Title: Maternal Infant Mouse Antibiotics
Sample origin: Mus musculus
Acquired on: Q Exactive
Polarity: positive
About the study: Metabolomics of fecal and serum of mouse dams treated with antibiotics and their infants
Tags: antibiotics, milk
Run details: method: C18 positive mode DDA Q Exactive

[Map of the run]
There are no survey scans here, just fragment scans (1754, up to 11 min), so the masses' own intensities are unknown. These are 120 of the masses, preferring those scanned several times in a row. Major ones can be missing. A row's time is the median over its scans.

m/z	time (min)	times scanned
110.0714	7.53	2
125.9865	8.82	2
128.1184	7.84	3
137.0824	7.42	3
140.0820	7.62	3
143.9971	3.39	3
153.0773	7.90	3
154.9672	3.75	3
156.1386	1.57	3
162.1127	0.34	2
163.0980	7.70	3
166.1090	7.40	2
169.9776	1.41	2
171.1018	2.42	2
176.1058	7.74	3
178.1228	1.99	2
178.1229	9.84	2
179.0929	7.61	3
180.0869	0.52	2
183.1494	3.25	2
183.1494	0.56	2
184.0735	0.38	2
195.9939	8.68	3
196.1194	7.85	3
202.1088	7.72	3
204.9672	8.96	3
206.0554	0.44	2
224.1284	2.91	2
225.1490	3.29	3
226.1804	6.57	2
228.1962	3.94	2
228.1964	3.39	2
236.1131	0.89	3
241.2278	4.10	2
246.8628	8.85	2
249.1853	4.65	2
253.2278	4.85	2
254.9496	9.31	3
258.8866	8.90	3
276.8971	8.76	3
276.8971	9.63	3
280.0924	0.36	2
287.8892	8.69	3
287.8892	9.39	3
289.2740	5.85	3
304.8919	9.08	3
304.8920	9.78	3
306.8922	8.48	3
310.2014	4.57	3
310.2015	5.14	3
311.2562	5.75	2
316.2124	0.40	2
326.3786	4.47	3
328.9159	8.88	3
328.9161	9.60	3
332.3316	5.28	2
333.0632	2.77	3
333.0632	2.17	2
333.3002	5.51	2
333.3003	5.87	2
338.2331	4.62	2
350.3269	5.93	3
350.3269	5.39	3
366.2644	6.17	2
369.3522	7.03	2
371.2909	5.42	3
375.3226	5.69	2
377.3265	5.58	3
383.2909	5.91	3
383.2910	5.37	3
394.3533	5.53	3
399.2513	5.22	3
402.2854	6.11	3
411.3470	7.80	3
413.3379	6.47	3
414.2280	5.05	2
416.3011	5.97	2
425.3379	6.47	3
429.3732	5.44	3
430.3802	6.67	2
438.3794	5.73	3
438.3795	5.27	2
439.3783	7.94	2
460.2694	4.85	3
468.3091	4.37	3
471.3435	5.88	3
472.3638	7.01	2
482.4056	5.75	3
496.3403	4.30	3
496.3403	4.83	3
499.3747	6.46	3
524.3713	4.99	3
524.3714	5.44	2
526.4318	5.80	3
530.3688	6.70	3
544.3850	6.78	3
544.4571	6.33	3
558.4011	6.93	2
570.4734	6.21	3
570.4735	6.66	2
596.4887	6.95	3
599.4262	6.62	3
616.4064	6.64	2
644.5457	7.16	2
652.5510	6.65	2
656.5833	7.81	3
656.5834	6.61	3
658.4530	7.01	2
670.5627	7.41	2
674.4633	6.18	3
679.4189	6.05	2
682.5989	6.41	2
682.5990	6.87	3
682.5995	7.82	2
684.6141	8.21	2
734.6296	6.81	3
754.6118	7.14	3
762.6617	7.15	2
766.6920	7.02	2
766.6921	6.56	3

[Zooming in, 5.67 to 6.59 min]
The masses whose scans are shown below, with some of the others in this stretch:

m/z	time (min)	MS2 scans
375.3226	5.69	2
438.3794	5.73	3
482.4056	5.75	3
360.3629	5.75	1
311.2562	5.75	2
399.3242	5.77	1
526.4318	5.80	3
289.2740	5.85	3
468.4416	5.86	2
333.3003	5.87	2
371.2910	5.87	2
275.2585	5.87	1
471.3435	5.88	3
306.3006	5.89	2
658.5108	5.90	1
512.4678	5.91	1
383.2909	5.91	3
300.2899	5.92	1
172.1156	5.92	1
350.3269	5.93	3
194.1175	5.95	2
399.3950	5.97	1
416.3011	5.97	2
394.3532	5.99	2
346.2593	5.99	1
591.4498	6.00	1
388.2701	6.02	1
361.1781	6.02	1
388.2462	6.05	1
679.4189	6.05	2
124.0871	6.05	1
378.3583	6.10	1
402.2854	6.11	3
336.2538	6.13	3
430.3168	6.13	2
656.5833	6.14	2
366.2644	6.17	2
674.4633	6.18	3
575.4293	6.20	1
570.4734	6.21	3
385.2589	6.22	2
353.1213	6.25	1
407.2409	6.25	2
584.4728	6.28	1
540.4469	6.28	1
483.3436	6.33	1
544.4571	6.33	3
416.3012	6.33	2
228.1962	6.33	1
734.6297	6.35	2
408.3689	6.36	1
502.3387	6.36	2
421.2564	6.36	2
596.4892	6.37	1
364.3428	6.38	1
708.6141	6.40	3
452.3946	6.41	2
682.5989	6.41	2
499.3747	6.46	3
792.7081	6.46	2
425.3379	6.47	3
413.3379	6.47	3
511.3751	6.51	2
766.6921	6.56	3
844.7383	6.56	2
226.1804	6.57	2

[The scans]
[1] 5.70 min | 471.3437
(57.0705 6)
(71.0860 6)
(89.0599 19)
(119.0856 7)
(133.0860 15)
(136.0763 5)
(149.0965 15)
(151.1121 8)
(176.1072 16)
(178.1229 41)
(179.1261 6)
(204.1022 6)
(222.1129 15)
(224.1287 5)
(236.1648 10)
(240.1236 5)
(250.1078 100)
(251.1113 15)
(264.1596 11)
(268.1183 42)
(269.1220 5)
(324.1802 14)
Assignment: Tentative composition C25H47N2O6+.
Annotated peaks: 57.0705 C4H9+ | 71.0860 C5H11+ | 119.0856 C9H11+ | 136.0763 C8H10NO+ | 149.0965 C10H13O+ | 151.1121 C10H15O+ | 176.1072 C11H14NO+ | 178.1229 C11H16NO+ | 204.1022 C12H14NO2+ | 222.1129 C12H16NO3+ | 224.1287 C12H18NO3+ | 236.1648 C14H22NO2+ | 240.1236 C12H18NO4+ | 250.1078 C13H16NO4+

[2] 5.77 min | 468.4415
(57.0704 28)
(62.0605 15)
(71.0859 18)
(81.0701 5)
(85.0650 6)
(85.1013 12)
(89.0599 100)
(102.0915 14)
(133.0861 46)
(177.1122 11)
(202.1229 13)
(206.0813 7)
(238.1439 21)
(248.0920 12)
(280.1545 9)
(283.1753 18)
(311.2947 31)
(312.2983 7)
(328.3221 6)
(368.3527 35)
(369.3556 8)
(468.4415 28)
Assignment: Tentative composition C29H58NO3+.
Annotated peaks: 57.0704 C4H9+ | 62.0605 C2H8NO+ | 71.0859 C5H11+ | 81.0701 C6H9+ | 85.0650 C5H9O+ | 85.1013 C6H13+ | 102.0915 C5H12NO+ | 311.2947 C20H39O2+ | 328.3221 C20H42NO2+ | 368.3527 C23H46NO2+ | 468.4415 C29H58NO3+ precursor
Chance of each structure for C29H57NO3 [M+H]+: CCCCCCCCCCCCCCCCCC(=O)OCCN1C(C)(C)CC(O)CC1(C)C 0.35 | other 0.65

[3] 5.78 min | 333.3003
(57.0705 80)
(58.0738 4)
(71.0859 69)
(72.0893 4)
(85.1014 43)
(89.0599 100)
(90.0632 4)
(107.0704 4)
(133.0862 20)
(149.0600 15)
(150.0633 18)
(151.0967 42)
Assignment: Tentatively 2-[2-(2-tridecoxyethoxy)ethoxy]ethanol, CCCCCCCCCCCCCOCCOCCOCCO or a related isomer (C19H40O4, [M+H]+). Likely class: Organooxygen compounds.
Annotated peaks: 57.0705 C4H9+ | 71.0859 C5H11+ | 85.1014 C6H13+ | 151.0967 C6H15O4+

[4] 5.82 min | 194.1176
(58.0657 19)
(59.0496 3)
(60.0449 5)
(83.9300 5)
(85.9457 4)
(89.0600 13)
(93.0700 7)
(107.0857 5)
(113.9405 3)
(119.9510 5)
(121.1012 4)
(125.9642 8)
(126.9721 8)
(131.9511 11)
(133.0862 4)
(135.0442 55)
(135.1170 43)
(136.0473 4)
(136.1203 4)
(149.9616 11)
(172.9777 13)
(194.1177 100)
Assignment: Tentative composition C11H16NO2+.
Annotated peaks: 58.0657 C3H8N+ | 59.0496 C3H7O+ | 60.0449 C2H6NO+ | 93.0700 C7H9+ | 107.0857 C8H11+ (loss of C3H5NO2) | 121.1012 C9H13+ (loss of C2H3NO2) | 135.0442 C8H7O2+ (loss of C3H9N) | 135.1170 C10H15+ (loss of CHNO2) | 194.1177 C11H16NO2+ precursor

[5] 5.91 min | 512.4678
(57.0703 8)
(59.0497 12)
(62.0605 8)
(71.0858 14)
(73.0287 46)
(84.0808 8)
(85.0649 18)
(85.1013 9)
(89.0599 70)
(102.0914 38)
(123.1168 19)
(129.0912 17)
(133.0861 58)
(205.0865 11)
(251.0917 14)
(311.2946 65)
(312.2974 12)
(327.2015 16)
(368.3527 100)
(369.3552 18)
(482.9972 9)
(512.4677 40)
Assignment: Tentative composition C31H62NO4+.
Annotated peaks: 57.0703 C4H9+ | 59.0497 C3H7O+ | 62.0605 C2H8NO+ | 71.0858 C5H11+ | 73.0287 C3H5O2+ | 84.0808 C5H10N+ | 85.0649 C5H9O+ | 85.1013 C6H13+ | 102.0914 C5H12NO+ | 123.1168 C9H15+ | 129.0912 C7H13O2+ | 311.2946 C20H39O2+ | 368.3527 C23H46NO2+ | 512.4677 C31H62NO4+ precursor

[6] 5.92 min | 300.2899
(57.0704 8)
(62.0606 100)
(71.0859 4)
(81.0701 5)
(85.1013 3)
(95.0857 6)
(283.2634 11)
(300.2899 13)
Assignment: Level 2: Palmitoylethanolamide | C18H37NO2 | [M+H]+ | C(CCCCCCCCCCCCCC)C(=O)NCCO In shorthand, NAE 16:0. Chain isomers are possible. Compound class: Carboximidic acids and derivatives.
Annotated peaks: 57.0704 C4H9+ | 62.0606 C2H8NO+ | 71.0859 C5H11+ | 81.0701 C6H9+ | 85.1013 C6H13+ | 95.0857 C7H11+ | 283.2634 C18H35O2+ (loss of NH3) | 300.2899 C18H38NO2+ precursor

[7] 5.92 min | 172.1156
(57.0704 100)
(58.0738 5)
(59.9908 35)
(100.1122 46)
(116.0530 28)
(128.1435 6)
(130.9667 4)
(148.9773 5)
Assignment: Ion C9H18NS+, likely [M+H]+ of C9H17NS; structure open. Likely class: Isothiocyanates.
Annotated peaks: 57.0704 C4H9+ | 59.9908 CH2NS+ | 100.1122 C6H14N+ (loss of C3H4S) | 116.0530 C5H10NS+ (loss of C4H8) | 128.1435 C8H18N+ (loss of CS)
Chance of each structure for C9H17NS [M+H]+: 2-isothiocyanato-2,4,4-trimethylpentane, CC(C)(C)CC(C)(C)N=C=S 0.11 | CC(C)CCCCCN=C=S (in silico) 0.05 | 1-isothiocyanato-2,4,4-trimethylpentane, CC(CN=C=S)CC(C)(C)C 0.05 | other 0.79

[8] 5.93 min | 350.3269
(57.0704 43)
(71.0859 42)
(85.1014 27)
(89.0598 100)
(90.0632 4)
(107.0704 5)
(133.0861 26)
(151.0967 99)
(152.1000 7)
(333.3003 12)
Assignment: Appears at about the same time as scan 3, and together they fit one molecule, C19H40O4, as [M+H]+ there and [M+NH4]+ here. Tentatively 2-[2-(2-tridecoxyethoxy)ethoxy]ethanol, CCCCCCCCCCCCCOCCOCCOCCO or a related isomer (C19H40O4, [M+NH4]+). Likely class: Organooxygen compounds.
Annotated peaks: 57.0704 C4H9+ | 71.0859 C5H11+ | 85.1014 C6H13+ | 107.0704 C4H11O3+ | 151.0967 C6H15O4+ | 333.3003 C19H41O4+ (loss of NH3)

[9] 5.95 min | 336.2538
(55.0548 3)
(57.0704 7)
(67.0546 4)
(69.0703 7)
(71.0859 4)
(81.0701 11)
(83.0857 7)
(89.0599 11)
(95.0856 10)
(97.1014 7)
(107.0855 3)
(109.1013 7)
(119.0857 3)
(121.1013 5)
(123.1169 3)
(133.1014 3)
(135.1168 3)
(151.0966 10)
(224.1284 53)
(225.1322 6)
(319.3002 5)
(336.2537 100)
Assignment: Composition C20H34NO3+; not identified further.
Annotated peaks: 55.0548 C4H7+ | 57.0704 C4H9+ | 67.0546 C5H7+ | 69.0703 C5H9+ | 71.0859 C5H11+ | 81.0701 C6H9+ | 83.0857 C6H11+ | 95.0856 C7H11+ | 97.1014 C7H13+ | 107.0855 C8H11+ | 109.1013 C8H13+ | 119.0857 C9H11+ | 121.1013 C9H13+ | 123.1169 C9H15+ | 133.1014 C10H13+ | 135.1168 C10H15+ | 224.1284 C12H18NO3+ | 336.2537 C20H34NO3+ precursor

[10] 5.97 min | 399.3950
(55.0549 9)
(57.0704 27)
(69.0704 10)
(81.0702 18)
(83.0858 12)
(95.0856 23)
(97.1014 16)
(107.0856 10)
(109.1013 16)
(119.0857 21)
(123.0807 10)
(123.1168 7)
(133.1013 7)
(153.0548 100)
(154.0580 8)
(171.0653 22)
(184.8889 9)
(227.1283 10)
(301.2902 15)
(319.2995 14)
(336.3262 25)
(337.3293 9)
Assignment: By mass alone: 171.0653 C8H11O4+, 153.0548 C8H9O3+, 133.1013 C10H13+, 123.1168 C9H15+, 123.0807 C8H11O+, 119.0857 C9H11+, 109.1013 C8H13+, 107.0856 C8H11+, 97.1014 C7H13+, 95.0856 C7H11+, 83.0858 C6H11+, 81.0702 C6H9+, 69.0704 C5H9+, 57.0704 C4H9+.

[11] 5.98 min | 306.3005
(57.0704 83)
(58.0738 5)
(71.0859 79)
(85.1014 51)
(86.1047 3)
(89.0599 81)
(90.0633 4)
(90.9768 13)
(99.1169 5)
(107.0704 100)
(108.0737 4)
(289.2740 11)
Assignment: Ion C17H40NO3+, likely [M+NH4]+ of C17H36O3; structure open. Likely class: Organooxygen compounds.
Annotated peaks: 57.0704 C4H9+ | 71.0859 C5H11+ | 85.1014 C6H13+ | 99.1169 C7H15+ | 107.0704 C4H11O3+ | 289.2740 C17H37O3+ (loss of NH3)
Chance of each structure for C17H36O3 [M+NH4]+: 2-(2-tridecoxyethoxy)ethanol, CCCCCCCCCCCCCOCCOCCO 0.17 | other 0.83

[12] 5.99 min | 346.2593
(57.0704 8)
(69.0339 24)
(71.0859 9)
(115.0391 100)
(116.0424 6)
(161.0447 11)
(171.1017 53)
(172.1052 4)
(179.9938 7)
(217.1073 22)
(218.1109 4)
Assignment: Composition C18H36NO5+; not identified further.
Annotated peaks: 57.0704 C4H9+ | 69.0339 C4H5O+ | 71.0859 C5H11+ | 115.0391 C5H7O3+ | 161.0447 C6H9O5+ | 171.1017 C9H15O3+ | 217.1073 C10H17O5+

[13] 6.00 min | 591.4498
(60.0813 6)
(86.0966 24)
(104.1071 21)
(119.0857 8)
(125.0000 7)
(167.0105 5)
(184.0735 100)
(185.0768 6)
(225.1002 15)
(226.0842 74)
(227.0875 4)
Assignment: Ion C31H64N2O6P+, likely [M+H]+ of C31H63N2O6P; structure open.
Annotated peaks: 60.0813 C3H10N+ | 86.0966 C5H12N+ | 104.1071 C5H14NO+ | 119.0857 C9H11+ | 125.0000 C2H6O4P+ | 167.0105 C4H8O5P+ | 184.0735 C5H15NO4P+ | 225.1002 C7H18N2O4P+ | 226.0842 C7H17NO5P+

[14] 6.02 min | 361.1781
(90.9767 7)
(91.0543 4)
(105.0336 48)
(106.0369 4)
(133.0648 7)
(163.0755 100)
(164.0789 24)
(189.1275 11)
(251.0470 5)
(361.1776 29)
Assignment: Tentative composition C19H30KO4+. This ion alone may not settle the call.
Annotated peaks: 91.0543 C7H7+ | 105.0336 C7H5O+ | 133.0648 C9H9O+ | 163.0755 C10H11O2+ | 189.1275 C13H17O+ | 361.1776 C19H30KO4+ precursor

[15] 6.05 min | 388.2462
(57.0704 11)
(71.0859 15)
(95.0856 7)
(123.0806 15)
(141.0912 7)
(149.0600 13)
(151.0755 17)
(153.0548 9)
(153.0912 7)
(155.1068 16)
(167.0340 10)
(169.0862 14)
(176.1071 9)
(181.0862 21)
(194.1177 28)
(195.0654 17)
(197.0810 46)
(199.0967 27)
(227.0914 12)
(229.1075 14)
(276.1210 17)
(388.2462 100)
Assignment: Tentative composition C21H35NNaO4+. This ion alone may not settle the call.
Annotated peaks: 57.0704 C4H9+ | 71.0859 C5H11+ | 95.0856 C7H11+ | 123.0806 C8H11O+ | 141.0912 C8H13O2+ | 149.0600 C9H9O2+ | 151.0755 C9H11O2+ | 153.0548 C8H9O3+ | 153.0912 C9H13O2+ | 155.1068 C9H15O2+ | 167.0340 C8H7O4+ | 169.0862 C9H13O3+ | 176.1071 C11H14NO+ | 181.0862 C10H13O3+ | 194.1177 C11H16NO2+ | 195.0654 C10H11O4+ | 197.0810 C10H13O4+ | 199.0967 C10H15O4+ | 229.1075 C12H16NNaO2+• | 276.1210 C13H19NNaO4+ | 388.2462 C21H35NNaO4+ precursor

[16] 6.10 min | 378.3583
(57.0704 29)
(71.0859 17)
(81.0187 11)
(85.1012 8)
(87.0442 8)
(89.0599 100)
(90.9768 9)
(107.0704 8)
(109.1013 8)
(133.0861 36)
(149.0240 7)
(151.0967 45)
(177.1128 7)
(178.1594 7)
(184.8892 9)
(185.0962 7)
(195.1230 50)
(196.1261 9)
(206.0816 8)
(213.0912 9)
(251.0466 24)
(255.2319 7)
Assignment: Tentative composition C21H48NO4+.
Annotated peaks: 57.0704 C4H9+ | 71.0859 C5H11+ | 85.1012 C6H13+ | 87.0442 C4H7O2+ | 107.0704 C4H11O3+ | 109.1013 C8H13+ | 151.0967 C6H15O4+ | 178.1594 C12H20N+
Chance of each structure for C21H44O4 [M+NH4]+: 2-[2-(2-pentadecoxyethoxy)ethoxy]ethanol, CCCCCCCCCCCCCCCOCCOCCOCCO 0.43 | other 0.57

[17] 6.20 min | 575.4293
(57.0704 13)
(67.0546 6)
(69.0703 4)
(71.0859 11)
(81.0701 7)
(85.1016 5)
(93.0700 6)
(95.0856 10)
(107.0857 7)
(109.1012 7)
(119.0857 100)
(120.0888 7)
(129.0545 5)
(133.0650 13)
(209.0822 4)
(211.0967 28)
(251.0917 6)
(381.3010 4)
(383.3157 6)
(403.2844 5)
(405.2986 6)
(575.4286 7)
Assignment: Tentative composition C33H60NaO6+.
Annotated peaks: 57.0704 C4H9+ | 67.0546 C5H7+ | 69.0703 C5H9+ | 71.0859 C5H11+ | 81.0701 C6H9+ | 85.1016 C6H13+ | 93.0700 C7H9+ | 95.0856 C7H11+ | 107.0857 C8H11+ | 109.1012 C8H13+ | 119.0857 C9H11+ | 129.0545 C6H9O3+ | 133.0650 C9H9O+ | 211.0967 C11H15O4+ | 381.3010 C23H41O4+ | 383.3157 C23H43O4+ | 405.2986 C23H42NaO4+ | 575.4286 C33H60NaO6+ precursor

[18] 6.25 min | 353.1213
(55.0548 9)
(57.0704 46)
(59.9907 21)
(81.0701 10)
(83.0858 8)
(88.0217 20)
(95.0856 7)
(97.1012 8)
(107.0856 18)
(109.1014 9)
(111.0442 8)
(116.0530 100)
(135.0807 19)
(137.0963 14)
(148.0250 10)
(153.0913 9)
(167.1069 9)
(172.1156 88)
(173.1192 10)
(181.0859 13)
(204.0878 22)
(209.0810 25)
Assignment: By mass alone: 167.1069 C10H15O2+, 153.0913 C9H13O2+, 137.0963 C9H13O+, 135.0807 C9H11O+, 111.0442 C6H7O2+, 109.1014 C8H13+, 107.0856 C8H11+, 97.1012 C7H13+, 95.0856 C7H11+, 83.0858 C6H11+, 81.0701 C6H9+, 57.0704 C4H9+, 55.0548 C4H7+.

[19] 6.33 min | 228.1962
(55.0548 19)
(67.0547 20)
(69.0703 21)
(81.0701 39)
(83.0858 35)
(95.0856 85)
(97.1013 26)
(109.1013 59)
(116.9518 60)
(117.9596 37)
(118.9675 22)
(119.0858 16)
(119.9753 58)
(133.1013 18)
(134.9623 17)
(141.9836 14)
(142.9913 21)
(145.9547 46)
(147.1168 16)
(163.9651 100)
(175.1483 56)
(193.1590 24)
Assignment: Composition C13H26NO2+; not identified further.
Annotated peaks: 55.0548 C4H7+ | 67.0547 C5H7+ | 69.0703 C5H9+ | 81.0701 C6H9+ | 83.0858 C6H11+ | 95.0856 C7H11+ | 97.1013 C7H13+ | 109.1013 C8H13+ | 119.0858 C9H11+ | 133.1013 C10H13+ | 147.1168 C11H15+ | 175.1483 C13H19+ (loss of 2 H2O + NH3) | 193.1590 C13H21O+ (loss of H2O + NH3)

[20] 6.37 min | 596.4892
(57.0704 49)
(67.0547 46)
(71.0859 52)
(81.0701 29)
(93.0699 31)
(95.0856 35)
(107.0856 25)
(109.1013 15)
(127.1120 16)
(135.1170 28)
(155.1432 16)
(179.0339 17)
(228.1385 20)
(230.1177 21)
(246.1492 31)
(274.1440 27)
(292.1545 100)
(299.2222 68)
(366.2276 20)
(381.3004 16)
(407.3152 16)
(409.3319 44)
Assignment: Composition C35H66NO6+; not identified further. Likely class: Glycerolipids.
Annotated peaks: 57.0704 C4H9+ | 67.0547 C5H7+ | 71.0859 C5H11+ | 81.0701 C6H9+ | 93.0699 C7H9+ | 95.0856 C7H11+ | 107.0856 C8H11+ | 109.1013 C8H13+ | 127.1120 C8H15O+ | 135.1170 C10H15+ | 155.1432 C10H19O+ | 179.0339 C9H7O4+ | 228.1385 C15H18NO+ | 230.1177 C14H16NO2+ | 246.1492 C15H20NO2+ | 274.1440 C16H20NO3+ | 292.1545 C16H22NO4+ | 299.2222 C17H31O4+ | 381.3004 C23H41O4+ | 407.3152 C25H43O4+ | 409.3319 C25H45O4+

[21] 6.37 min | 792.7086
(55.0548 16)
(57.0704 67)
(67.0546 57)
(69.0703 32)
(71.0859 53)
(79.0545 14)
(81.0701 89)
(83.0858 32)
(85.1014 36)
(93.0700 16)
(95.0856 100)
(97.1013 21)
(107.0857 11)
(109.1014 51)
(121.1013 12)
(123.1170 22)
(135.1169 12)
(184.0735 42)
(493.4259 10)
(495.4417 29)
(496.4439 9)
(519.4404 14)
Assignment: [M+NH4]+ of TG 46:2, C49H90O6 (rule-based lipid annotation).
Annotated peaks: 55.0548 C4H7+ | 57.0704 C4H9+ | 67.0546 C5H7+ | 69.0703 C5H9+ | 71.0859 C5H11+ | 79.0545 C6H7+ | 81.0701 C6H9+ | 83.0858 C6H11+ | 85.1014 C6H13+ | 93.0700 C7H9+ | 95.0856 C7H11+ | 97.1013 C7H13+ | 107.0857 C8H11+ | 109.1014 C8H13+ | 121.1013 C9H13+ | 123.1170 C9H15+ | 135.1169 C10H15+ | 493.4259 C31H57O4+ | 495.4417 C31H59O4+ | 519.4404 C33H59O4+

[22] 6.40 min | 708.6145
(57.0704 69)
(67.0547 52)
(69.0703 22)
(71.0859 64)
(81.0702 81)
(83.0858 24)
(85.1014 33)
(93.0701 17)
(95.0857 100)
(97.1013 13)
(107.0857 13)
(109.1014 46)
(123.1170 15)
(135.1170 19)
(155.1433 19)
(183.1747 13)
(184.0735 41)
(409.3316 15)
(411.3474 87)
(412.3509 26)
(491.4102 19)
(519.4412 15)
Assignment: Level 3: TG 40:2 | C43H78O6 | [M+NH4]+.
Annotated peaks: 57.0704 C4H9+ | 67.0547 C5H7+ | 69.0703 C5H9+ | 71.0859 C5H11+ | 81.0702 C6H9+ | 83.0858 C6H11+ | 85.1014 C6H13+ | 93.0701 C7H9+ | 95.0857 C7H11+ | 97.1013 C7H13+ | 107.0857 C8H11+ | 109.1014 C8H13+ | 123.1170 C9H15+ | 135.1170 C10H15+ | 155.1433 C10H19O+ | 183.1747 C12H23O+ | 409.3316 C25H45O4+ | 411.3474 C25H47O4+ | 491.4102 C31H55O4+ | 519.4412 C33H59O4+

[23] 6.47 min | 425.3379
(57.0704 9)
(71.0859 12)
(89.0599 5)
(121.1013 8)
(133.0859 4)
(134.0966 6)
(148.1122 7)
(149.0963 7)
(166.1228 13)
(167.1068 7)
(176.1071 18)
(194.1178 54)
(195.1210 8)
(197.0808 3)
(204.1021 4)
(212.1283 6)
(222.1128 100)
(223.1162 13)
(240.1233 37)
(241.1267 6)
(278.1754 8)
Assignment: Ion C24H45N2O4+, likely [M+NH4]+ of C24H41NO4; structure open.
Annotated peaks: 57.0704 C4H9+ | 71.0859 C5H11+ | 121.1013 C9H13+ | 134.0966 C9H12N+ | 148.1122 C10H14N+ | 149.0963 C10H13O+ | 166.1228 C10H16NO+ | 167.1068 C10H15O2+ | 176.1071 C11H14NO+ | 194.1178 C11H16NO2+ | 212.1283 C11H18NO3+ | 222.1128 C12H16NO3+ | 240.1233 C12H18NO4+

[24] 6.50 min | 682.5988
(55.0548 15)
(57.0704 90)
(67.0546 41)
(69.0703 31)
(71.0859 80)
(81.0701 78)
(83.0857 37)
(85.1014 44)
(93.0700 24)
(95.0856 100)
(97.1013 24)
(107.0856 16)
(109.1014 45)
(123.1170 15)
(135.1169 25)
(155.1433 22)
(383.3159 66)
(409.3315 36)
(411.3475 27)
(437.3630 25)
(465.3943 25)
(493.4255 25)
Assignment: triacylglycerol; TG 38:1; C41H76O6; [M+NH4]+.
Annotated peaks: 55.0548 C4H7+ | 57.0704 C4H9+ | 67.0546 C5H7+ | 69.0703 C5H9+ | 71.0859 C5H11+ | 81.0701 C6H9+ | 83.0857 C6H11+ | 85.1014 C6H13+ | 93.0700 C7H9+ | 95.0856 C7H11+ | 97.1013 C7H13+ | 107.0856 C8H11+ | 109.1014 C8H13+ | 123.1170 C9H15+ | 135.1169 C10H15+ | 155.1433 C10H19O+ | 383.3159 C23H43O4+ | 409.3315 C25H45O4+ | 411.3475 C25H47O4+ | 437.3630 C27H49O4+ | 465.3943 C29H53O4+ | 493.4255 C31H57O4+

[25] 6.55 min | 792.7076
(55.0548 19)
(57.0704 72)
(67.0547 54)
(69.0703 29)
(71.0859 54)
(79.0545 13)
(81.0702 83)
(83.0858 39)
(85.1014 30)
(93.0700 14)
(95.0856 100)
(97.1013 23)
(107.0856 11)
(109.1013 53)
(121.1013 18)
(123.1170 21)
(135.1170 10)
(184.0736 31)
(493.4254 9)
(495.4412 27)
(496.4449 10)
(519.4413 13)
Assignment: Lipid: TG 46:2 (C49H90O6, [M+NH4]+).
Annotated peaks: 55.0548 C4H7+ | 57.0704 C4H9+ | 67.0547 C5H7+ | 69.0703 C5H9+ | 71.0859 C5H11+ | 79.0545 C6H7+ | 81.0702 C6H9+ | 83.0858 C6H11+ | 85.1014 C6H13+ | 93.0700 C7H9+ | 95.0856 C7H11+ | 97.1013 C7H13+ | 107.0856 C8H11+ | 109.1013 C8H13+ | 121.1013 C9H13+ | 123.1170 C9H15+ | 135.1170 C10H15+ | 493.4254 C31H57O4+ | 495.4412 C31H59O4+ | 519.4413 C33H59O4+

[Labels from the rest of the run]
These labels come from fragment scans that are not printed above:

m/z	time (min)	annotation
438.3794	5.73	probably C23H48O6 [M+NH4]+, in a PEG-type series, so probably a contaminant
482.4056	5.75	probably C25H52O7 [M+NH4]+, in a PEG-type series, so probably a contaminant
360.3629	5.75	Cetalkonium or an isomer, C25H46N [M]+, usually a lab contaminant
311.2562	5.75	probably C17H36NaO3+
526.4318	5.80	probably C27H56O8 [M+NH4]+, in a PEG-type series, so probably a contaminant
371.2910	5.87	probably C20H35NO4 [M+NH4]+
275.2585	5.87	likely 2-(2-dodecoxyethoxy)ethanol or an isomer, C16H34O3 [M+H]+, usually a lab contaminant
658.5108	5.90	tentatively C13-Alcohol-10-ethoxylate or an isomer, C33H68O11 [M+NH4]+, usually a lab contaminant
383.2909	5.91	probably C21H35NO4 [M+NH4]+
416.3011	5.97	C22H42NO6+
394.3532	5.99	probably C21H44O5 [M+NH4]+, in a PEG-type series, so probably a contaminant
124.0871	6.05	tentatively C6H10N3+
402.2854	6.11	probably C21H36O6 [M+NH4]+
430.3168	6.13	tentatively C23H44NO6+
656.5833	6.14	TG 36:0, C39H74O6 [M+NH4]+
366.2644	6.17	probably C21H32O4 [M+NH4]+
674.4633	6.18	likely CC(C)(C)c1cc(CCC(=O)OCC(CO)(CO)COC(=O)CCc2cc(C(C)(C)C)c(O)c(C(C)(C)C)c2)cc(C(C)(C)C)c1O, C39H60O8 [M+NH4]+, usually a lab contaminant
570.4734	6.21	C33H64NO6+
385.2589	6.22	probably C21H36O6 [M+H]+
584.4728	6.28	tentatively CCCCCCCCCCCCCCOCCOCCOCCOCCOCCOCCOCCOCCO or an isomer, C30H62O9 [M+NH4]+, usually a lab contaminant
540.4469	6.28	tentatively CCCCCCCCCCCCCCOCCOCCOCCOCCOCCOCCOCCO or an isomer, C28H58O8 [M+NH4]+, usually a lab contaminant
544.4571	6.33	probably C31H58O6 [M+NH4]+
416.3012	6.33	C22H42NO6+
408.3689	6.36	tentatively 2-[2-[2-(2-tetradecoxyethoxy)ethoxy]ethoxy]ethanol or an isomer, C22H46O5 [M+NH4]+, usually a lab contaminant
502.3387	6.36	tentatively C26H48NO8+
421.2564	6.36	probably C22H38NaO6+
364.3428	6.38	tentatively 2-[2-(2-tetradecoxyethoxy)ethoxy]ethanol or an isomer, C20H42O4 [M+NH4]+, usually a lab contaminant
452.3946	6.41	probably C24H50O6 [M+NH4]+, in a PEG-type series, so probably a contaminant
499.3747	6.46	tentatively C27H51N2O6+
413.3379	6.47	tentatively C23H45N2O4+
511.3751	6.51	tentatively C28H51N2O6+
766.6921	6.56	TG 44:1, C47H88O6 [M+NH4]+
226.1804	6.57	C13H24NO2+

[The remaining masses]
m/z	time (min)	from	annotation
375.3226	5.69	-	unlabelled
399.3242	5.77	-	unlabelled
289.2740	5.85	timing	probably [M+H]+ of the molecule that gives 306.3006 (C17H36O3), in a PEG-type series, so probably a contaminant
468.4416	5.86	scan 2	tentatively C29H58NO3+
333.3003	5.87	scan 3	tentatively 2-[2-(2-tridecoxyethoxy)ethoxy]ethanol or an isomer, C19H40O4 [M+H]+, usually a lab contaminant
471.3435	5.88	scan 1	tentatively C25H47N2O6+
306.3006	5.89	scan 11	probably C17H36O3 [M+NH4]+, in a PEG-type series, so probably a contaminant
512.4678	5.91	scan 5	tentatively C31H62NO4+
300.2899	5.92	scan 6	putatively Palmitoylethanolamide or an isomer, C18H37NO2 [M+H]+
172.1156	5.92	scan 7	probably C9H17NS [M+H]+
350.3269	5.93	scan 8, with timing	probably [M+NH4]+ of the molecule that gives 333.3003 (tentatively 2-[2-(2-tridecoxyethoxy)ethoxy]ethanol or an isomer), usually a lab contaminant
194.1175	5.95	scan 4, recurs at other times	tentatively C11H16NO2+ (perhaps background, or a peak's tail)
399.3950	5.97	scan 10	unlabelled
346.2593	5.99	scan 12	C18H36NO5+
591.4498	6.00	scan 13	probably C31H63N2O6P [M+H]+
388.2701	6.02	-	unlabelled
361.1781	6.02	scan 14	tentatively C19H30KO4+
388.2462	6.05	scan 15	tentatively C21H35NNaO4+
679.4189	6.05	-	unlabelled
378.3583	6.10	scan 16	tentatively C21H48NO4+
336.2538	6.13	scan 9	C20H34NO3+
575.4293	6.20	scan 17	tentatively C33H60NaO6+
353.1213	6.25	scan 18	unlabelled
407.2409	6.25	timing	probably [M+Na]+ of the molecule that gives 385.2589 (C21H36O6)
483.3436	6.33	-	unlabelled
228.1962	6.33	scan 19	C13H26NO2+
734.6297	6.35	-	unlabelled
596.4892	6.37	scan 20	C35H66NO6+
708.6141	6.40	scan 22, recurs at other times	TG 40:2, C43H78O6 [M+NH4]+ (perhaps background, or a peak's tail)
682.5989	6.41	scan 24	TG 38:1, C41H76O6 [M+NH4]+
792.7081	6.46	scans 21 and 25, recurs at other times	TG 46:2, C49H90O6 [M+NH4]+ (perhaps background, or a peak's tail)
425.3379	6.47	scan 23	probably C24H41NO4 [M+NH4]+
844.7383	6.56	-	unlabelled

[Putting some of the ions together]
- At 5.87 min, 2 masses probably come from one molecule, tentatively 2-[2-(2-tridecoxyethoxy)ethoxy]ethanol or an isomer (C19H40O4), usually a lab contaminant: 333.3003 [M+H]+ and 350.3269 [M+NH4]+.
- At 5.89 min, 2 masses probably come from one molecule, C17H36O3, in a PEG-type series, so probably a contaminant: 306.3006 [M+NH4]+ and 289.2740 [M+H]+.
- At 6.22 min, 2 masses probably come from one molecule, C21H36O6: 385.2589 [M+H]+ and 407.2409 [M+Na]+.